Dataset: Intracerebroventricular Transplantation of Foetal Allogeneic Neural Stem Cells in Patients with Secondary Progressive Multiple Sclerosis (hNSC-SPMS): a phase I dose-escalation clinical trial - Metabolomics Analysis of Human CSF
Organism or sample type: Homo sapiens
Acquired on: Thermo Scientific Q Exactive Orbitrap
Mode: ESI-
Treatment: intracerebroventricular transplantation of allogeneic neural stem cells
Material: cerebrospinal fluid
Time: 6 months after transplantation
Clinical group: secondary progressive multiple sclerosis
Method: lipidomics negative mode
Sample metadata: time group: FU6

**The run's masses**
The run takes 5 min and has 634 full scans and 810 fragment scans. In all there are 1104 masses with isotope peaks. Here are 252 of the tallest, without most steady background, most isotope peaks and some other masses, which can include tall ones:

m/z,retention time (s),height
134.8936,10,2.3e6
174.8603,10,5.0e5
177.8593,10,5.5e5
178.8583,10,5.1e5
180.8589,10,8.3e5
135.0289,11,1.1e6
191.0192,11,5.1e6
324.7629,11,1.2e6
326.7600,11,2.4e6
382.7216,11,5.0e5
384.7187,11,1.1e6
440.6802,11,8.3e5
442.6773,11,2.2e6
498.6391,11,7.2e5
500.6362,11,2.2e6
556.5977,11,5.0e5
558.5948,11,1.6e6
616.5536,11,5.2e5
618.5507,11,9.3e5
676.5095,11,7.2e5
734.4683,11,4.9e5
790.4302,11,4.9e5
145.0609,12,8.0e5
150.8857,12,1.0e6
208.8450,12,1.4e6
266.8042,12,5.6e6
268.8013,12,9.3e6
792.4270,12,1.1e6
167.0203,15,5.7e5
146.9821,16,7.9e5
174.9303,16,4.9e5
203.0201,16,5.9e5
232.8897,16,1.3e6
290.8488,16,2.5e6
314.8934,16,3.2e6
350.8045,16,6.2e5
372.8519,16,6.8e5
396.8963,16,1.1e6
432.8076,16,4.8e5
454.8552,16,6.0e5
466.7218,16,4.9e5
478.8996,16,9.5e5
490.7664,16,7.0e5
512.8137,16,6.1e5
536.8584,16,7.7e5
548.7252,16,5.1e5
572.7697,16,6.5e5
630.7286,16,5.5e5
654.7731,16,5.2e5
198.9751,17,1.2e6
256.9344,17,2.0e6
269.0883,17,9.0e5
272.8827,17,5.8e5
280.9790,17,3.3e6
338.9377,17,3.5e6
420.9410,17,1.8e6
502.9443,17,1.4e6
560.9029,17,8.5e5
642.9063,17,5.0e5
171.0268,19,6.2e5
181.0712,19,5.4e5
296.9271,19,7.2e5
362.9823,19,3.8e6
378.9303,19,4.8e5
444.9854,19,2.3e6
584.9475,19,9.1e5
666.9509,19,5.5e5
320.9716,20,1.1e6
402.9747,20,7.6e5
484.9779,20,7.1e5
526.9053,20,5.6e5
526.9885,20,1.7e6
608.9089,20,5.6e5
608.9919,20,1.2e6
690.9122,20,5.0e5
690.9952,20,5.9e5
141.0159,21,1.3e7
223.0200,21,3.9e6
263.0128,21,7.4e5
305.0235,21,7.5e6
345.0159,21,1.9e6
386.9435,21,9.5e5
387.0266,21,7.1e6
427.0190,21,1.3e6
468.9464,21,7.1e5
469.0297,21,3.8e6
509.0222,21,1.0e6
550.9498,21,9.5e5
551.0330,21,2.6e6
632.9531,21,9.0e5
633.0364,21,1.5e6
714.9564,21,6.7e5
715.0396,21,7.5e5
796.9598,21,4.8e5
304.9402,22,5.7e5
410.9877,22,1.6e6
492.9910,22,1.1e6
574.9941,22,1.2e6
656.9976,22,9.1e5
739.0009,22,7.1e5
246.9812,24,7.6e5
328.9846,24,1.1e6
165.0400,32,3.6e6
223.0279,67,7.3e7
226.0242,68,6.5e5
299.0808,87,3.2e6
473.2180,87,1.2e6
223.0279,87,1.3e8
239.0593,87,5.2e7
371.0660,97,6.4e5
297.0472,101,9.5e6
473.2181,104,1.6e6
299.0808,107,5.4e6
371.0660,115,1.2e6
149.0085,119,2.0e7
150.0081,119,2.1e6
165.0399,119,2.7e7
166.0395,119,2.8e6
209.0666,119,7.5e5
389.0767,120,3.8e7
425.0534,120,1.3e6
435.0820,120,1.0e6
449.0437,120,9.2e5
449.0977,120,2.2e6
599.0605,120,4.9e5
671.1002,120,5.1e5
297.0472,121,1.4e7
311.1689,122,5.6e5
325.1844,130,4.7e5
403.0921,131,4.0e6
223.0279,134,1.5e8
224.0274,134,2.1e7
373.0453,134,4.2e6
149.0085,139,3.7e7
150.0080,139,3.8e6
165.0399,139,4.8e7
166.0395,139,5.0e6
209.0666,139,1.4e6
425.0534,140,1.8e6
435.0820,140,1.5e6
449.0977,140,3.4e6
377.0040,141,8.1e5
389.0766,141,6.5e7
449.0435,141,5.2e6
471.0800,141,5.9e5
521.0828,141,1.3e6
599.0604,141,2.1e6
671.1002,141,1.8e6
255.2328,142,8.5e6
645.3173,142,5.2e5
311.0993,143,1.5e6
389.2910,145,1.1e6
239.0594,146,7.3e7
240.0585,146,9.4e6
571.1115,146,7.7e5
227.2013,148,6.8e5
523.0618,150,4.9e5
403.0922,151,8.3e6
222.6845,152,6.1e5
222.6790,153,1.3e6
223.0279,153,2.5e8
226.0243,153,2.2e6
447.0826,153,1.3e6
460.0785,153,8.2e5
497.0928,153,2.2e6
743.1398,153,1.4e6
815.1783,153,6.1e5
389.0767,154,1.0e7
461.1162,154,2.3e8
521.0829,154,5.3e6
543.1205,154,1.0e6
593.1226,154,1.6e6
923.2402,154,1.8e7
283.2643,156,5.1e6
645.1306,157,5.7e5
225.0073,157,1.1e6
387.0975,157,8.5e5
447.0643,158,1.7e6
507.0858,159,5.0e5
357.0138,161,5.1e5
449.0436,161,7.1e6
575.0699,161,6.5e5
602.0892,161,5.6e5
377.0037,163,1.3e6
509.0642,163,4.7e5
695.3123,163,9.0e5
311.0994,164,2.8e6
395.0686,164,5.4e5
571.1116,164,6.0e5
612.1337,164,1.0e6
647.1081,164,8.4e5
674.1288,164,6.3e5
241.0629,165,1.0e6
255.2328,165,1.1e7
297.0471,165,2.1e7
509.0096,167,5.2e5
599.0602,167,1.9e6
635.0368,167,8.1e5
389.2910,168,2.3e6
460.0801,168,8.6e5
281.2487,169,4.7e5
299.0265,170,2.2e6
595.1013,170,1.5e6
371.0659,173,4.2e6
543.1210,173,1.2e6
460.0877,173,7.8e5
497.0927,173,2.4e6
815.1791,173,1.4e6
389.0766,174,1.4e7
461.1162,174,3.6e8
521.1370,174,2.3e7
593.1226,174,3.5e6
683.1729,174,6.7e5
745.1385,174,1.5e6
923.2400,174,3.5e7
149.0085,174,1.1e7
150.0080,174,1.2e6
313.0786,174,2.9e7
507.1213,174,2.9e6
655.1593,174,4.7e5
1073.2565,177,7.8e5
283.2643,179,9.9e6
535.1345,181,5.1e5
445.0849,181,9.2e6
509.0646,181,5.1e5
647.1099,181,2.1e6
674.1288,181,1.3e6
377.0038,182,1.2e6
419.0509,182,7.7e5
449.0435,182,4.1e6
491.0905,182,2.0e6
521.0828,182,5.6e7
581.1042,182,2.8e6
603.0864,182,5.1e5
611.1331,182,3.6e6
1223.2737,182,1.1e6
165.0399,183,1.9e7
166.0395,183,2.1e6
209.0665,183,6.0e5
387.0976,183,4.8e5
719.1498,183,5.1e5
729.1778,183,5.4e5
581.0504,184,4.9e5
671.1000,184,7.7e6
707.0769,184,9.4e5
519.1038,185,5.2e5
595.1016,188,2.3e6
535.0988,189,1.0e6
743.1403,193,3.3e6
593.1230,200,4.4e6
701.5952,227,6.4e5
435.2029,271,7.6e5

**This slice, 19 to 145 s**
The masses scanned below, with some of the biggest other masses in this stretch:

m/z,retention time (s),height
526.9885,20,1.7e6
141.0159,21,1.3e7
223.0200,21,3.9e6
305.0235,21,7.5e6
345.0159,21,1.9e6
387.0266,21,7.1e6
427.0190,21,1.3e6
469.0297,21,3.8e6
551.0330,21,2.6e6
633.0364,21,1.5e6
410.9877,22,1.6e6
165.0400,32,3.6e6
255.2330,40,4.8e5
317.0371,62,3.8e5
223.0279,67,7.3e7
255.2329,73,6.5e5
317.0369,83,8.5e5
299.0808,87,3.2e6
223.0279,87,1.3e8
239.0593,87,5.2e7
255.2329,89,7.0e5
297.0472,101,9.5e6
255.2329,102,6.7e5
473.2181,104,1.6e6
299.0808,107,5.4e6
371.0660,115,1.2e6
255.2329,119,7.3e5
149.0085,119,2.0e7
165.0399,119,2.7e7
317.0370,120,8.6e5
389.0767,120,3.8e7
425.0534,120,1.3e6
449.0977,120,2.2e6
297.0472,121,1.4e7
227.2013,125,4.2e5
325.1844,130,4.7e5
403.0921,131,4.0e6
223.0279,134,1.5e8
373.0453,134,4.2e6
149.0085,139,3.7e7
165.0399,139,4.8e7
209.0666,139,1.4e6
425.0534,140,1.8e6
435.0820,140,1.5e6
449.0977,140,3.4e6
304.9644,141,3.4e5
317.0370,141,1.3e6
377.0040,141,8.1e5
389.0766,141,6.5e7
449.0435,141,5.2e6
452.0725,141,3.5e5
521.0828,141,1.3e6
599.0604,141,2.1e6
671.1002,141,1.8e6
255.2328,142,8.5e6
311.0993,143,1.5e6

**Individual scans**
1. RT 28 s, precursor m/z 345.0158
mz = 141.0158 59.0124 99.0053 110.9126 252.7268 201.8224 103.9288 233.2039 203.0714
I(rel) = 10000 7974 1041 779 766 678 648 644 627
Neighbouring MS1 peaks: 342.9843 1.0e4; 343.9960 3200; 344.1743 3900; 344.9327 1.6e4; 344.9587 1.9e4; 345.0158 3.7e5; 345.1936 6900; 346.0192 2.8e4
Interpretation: Reads as salt cluster ion (C8H13O9Na4-). Estimated probability 0.91.

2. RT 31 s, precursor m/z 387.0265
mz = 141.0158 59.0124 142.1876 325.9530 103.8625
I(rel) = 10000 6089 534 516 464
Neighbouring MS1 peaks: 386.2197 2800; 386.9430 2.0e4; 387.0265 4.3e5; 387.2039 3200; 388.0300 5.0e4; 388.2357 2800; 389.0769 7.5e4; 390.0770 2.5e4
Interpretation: Reads as salt cluster ion (C10H15O10Na4-). A better scan would help confirm this. Estimated probability 0.80.

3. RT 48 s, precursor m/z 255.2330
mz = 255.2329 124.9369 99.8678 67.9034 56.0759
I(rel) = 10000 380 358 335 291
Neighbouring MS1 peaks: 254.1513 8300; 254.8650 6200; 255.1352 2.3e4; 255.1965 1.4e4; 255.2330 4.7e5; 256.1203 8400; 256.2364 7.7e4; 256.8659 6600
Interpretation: The ion is C16H31O2-.

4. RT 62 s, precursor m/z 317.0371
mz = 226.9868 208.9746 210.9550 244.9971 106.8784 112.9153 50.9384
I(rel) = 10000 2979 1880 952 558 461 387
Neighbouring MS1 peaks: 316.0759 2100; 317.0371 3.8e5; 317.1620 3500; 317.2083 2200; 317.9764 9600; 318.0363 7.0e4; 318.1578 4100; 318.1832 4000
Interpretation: Likely inorganic or metal-containing ion. Estimated probability 0.80.

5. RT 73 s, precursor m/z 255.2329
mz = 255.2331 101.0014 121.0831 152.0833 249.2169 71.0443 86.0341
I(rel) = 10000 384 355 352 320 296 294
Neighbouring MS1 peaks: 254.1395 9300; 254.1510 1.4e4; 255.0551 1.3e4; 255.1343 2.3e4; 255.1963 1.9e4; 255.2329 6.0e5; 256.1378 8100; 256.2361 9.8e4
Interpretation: Ion formula probably C16H31O2-. A better scan would help confirm this.

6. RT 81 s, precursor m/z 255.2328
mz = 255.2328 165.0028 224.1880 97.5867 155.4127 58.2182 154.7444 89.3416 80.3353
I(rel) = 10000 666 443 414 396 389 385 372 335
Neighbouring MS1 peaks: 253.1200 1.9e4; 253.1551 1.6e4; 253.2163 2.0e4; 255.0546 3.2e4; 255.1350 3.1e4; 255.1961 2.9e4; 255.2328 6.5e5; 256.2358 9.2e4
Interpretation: Ion formula probably C16H31O2-. A better scan would help confirm this.

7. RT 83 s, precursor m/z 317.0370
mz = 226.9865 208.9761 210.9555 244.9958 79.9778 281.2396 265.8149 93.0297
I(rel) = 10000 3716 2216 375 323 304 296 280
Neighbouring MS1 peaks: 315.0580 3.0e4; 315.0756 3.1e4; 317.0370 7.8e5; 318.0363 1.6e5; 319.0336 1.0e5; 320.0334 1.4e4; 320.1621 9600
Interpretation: Likely inorganic or metal-containing ion. Estimated probability 0.80.

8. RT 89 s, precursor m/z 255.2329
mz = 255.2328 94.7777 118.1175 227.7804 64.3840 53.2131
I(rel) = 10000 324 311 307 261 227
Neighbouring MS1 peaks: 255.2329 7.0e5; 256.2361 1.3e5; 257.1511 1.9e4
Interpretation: Ion formula probably C16H31O2-. A better scan would help confirm this.

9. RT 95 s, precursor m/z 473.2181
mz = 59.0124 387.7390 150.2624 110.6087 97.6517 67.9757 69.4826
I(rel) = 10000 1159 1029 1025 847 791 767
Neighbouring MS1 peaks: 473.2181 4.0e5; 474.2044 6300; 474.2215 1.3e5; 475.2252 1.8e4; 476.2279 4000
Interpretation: Ion formula probably C26H33O8-.

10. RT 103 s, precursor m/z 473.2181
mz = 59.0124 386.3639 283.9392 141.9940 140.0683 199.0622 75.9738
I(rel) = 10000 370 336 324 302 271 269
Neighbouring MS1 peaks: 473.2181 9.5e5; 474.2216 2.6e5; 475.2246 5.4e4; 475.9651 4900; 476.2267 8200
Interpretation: Ion formula probably C26H33O8-.

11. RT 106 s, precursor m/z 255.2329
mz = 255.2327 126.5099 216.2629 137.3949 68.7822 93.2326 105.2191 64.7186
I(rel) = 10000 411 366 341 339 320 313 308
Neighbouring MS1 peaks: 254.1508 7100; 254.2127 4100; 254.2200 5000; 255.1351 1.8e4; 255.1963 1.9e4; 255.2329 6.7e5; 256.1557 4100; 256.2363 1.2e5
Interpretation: Ion formula probably C16H31O2-. A better scan would help confirm this.

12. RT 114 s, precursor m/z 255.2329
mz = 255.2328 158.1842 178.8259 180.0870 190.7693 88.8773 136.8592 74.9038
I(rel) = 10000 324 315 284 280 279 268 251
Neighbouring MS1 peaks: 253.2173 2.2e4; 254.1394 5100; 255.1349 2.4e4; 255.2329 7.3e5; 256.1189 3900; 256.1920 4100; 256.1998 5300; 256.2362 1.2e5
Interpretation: Ion formula probably C16H31O2-.

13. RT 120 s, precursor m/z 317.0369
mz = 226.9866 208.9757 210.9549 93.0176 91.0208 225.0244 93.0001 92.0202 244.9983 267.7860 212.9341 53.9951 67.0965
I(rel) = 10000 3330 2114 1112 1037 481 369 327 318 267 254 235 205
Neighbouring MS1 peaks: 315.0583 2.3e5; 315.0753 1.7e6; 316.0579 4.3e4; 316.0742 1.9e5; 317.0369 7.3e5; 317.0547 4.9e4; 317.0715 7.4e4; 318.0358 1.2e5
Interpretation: Likely inorganic or metal-containing ion. Estimated probability 0.80.

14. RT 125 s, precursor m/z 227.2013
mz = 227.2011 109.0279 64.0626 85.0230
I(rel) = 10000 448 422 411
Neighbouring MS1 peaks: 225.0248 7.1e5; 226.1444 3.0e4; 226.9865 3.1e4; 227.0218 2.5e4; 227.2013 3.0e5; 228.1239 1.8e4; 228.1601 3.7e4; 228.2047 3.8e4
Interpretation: Ion formula probably C14H27O2-.

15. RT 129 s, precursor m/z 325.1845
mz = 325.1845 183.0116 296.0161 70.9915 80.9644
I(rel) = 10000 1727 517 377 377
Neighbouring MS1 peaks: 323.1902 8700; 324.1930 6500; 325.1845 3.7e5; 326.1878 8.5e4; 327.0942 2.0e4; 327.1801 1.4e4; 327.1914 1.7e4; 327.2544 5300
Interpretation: Ion formula probably C18H29O3S-. Estimated probability 0.54.
Fragment ions:
183.0116 = C8H7O3S-
325.1845 = C18H29O3S- precursor

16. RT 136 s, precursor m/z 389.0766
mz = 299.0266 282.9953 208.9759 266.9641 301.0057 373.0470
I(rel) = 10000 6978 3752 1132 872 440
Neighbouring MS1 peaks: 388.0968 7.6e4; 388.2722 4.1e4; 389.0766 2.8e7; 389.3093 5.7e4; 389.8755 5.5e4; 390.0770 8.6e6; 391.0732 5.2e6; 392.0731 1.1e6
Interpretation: Candidate ion formulas, none certain: C12H21O12S- 0.14; C13H17N4O8S- 0.09.

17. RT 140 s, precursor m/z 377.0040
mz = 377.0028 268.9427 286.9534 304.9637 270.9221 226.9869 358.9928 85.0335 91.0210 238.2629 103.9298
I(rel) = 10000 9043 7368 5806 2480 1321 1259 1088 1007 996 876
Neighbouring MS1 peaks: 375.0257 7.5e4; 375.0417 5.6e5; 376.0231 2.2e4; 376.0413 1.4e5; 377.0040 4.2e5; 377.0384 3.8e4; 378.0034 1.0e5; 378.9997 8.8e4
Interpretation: Likely inorganic or metal-containing ion. Estimated probability 0.80.

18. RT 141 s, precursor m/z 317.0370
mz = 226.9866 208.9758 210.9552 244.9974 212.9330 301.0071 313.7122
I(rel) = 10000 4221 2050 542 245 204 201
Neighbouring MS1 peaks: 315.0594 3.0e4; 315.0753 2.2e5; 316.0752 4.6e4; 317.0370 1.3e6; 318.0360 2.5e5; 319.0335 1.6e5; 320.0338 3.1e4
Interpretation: Likely inorganic or metal-containing ion. Estimated probability 0.80.

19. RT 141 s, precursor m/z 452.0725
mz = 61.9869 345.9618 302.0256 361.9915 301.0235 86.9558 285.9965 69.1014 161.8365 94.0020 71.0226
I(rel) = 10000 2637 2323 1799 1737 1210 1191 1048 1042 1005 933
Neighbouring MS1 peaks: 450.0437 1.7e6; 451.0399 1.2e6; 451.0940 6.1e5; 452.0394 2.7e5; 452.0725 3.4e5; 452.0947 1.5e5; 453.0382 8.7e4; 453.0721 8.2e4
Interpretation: Likely inorganic or metal-containing ion. Estimated probability 0.80. The spectrum may be mixed.

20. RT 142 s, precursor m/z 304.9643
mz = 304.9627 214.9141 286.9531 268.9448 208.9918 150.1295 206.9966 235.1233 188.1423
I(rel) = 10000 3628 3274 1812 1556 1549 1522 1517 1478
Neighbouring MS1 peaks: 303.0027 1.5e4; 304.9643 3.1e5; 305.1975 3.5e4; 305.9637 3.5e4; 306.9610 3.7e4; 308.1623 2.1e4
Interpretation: Likely inorganic or metal-containing ion. A better scan would help confirm this. Estimated probability 0.78.

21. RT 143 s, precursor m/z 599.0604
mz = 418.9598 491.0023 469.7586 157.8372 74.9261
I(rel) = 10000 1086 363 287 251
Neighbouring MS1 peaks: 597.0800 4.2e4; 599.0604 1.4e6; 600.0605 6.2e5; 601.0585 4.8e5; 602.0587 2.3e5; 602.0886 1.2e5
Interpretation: Likely inorganic or metal-containing ion. Estimated probability 0.65.

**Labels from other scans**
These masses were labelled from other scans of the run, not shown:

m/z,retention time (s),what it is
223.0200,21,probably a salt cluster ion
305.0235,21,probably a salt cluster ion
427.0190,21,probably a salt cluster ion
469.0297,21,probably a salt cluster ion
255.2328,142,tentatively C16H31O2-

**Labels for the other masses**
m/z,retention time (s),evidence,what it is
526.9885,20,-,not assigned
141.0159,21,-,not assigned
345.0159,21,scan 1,probably a salt cluster ion
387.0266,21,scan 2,probably a salt cluster ion
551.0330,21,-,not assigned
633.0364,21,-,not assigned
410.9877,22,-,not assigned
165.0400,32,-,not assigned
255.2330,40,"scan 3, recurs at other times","probably C16H31O2- (perhaps background, or a peak's tail)"
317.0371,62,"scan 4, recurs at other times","probably an inorganic or metal-containing ion (perhaps background, or a peak's tail)"
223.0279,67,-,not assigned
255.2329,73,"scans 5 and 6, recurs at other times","tentatively C16H31O2- (perhaps background, or a peak's tail)"
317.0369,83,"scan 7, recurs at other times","probably an inorganic or metal-containing ion (perhaps background, or a peak's tail)"
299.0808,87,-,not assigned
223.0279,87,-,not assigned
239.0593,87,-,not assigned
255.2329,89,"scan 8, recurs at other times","tentatively C16H31O2- (perhaps background, or a peak's tail)"
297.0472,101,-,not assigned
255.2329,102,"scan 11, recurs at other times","tentatively C16H31O2- (perhaps background, or a peak's tail)"
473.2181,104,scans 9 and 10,tentatively C26H33O8-
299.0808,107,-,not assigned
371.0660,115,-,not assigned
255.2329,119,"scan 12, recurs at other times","tentatively C16H31O2- (perhaps background, or a peak's tail)"
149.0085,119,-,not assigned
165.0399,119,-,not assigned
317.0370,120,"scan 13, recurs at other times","probably an inorganic or metal-containing ion (perhaps background, or a peak's tail)"
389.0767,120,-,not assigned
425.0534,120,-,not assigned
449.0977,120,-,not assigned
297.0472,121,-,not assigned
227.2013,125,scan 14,tentatively C14H27O2-
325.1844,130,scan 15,tentatively C18H29O3S-
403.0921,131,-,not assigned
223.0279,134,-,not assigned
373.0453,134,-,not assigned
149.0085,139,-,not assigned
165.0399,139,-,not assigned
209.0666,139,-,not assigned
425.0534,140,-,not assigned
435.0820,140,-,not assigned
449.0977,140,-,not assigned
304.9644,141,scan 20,probably an inorganic or metal-containing ion
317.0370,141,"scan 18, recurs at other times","probably an inorganic or metal-containing ion (perhaps background, or a peak's tail)"
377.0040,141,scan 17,probably an inorganic or metal-containing ion
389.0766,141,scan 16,not assigned
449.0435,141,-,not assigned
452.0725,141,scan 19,probably an inorganic or metal-containing ion
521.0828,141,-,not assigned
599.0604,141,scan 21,probably an inorganic or metal-containing ion
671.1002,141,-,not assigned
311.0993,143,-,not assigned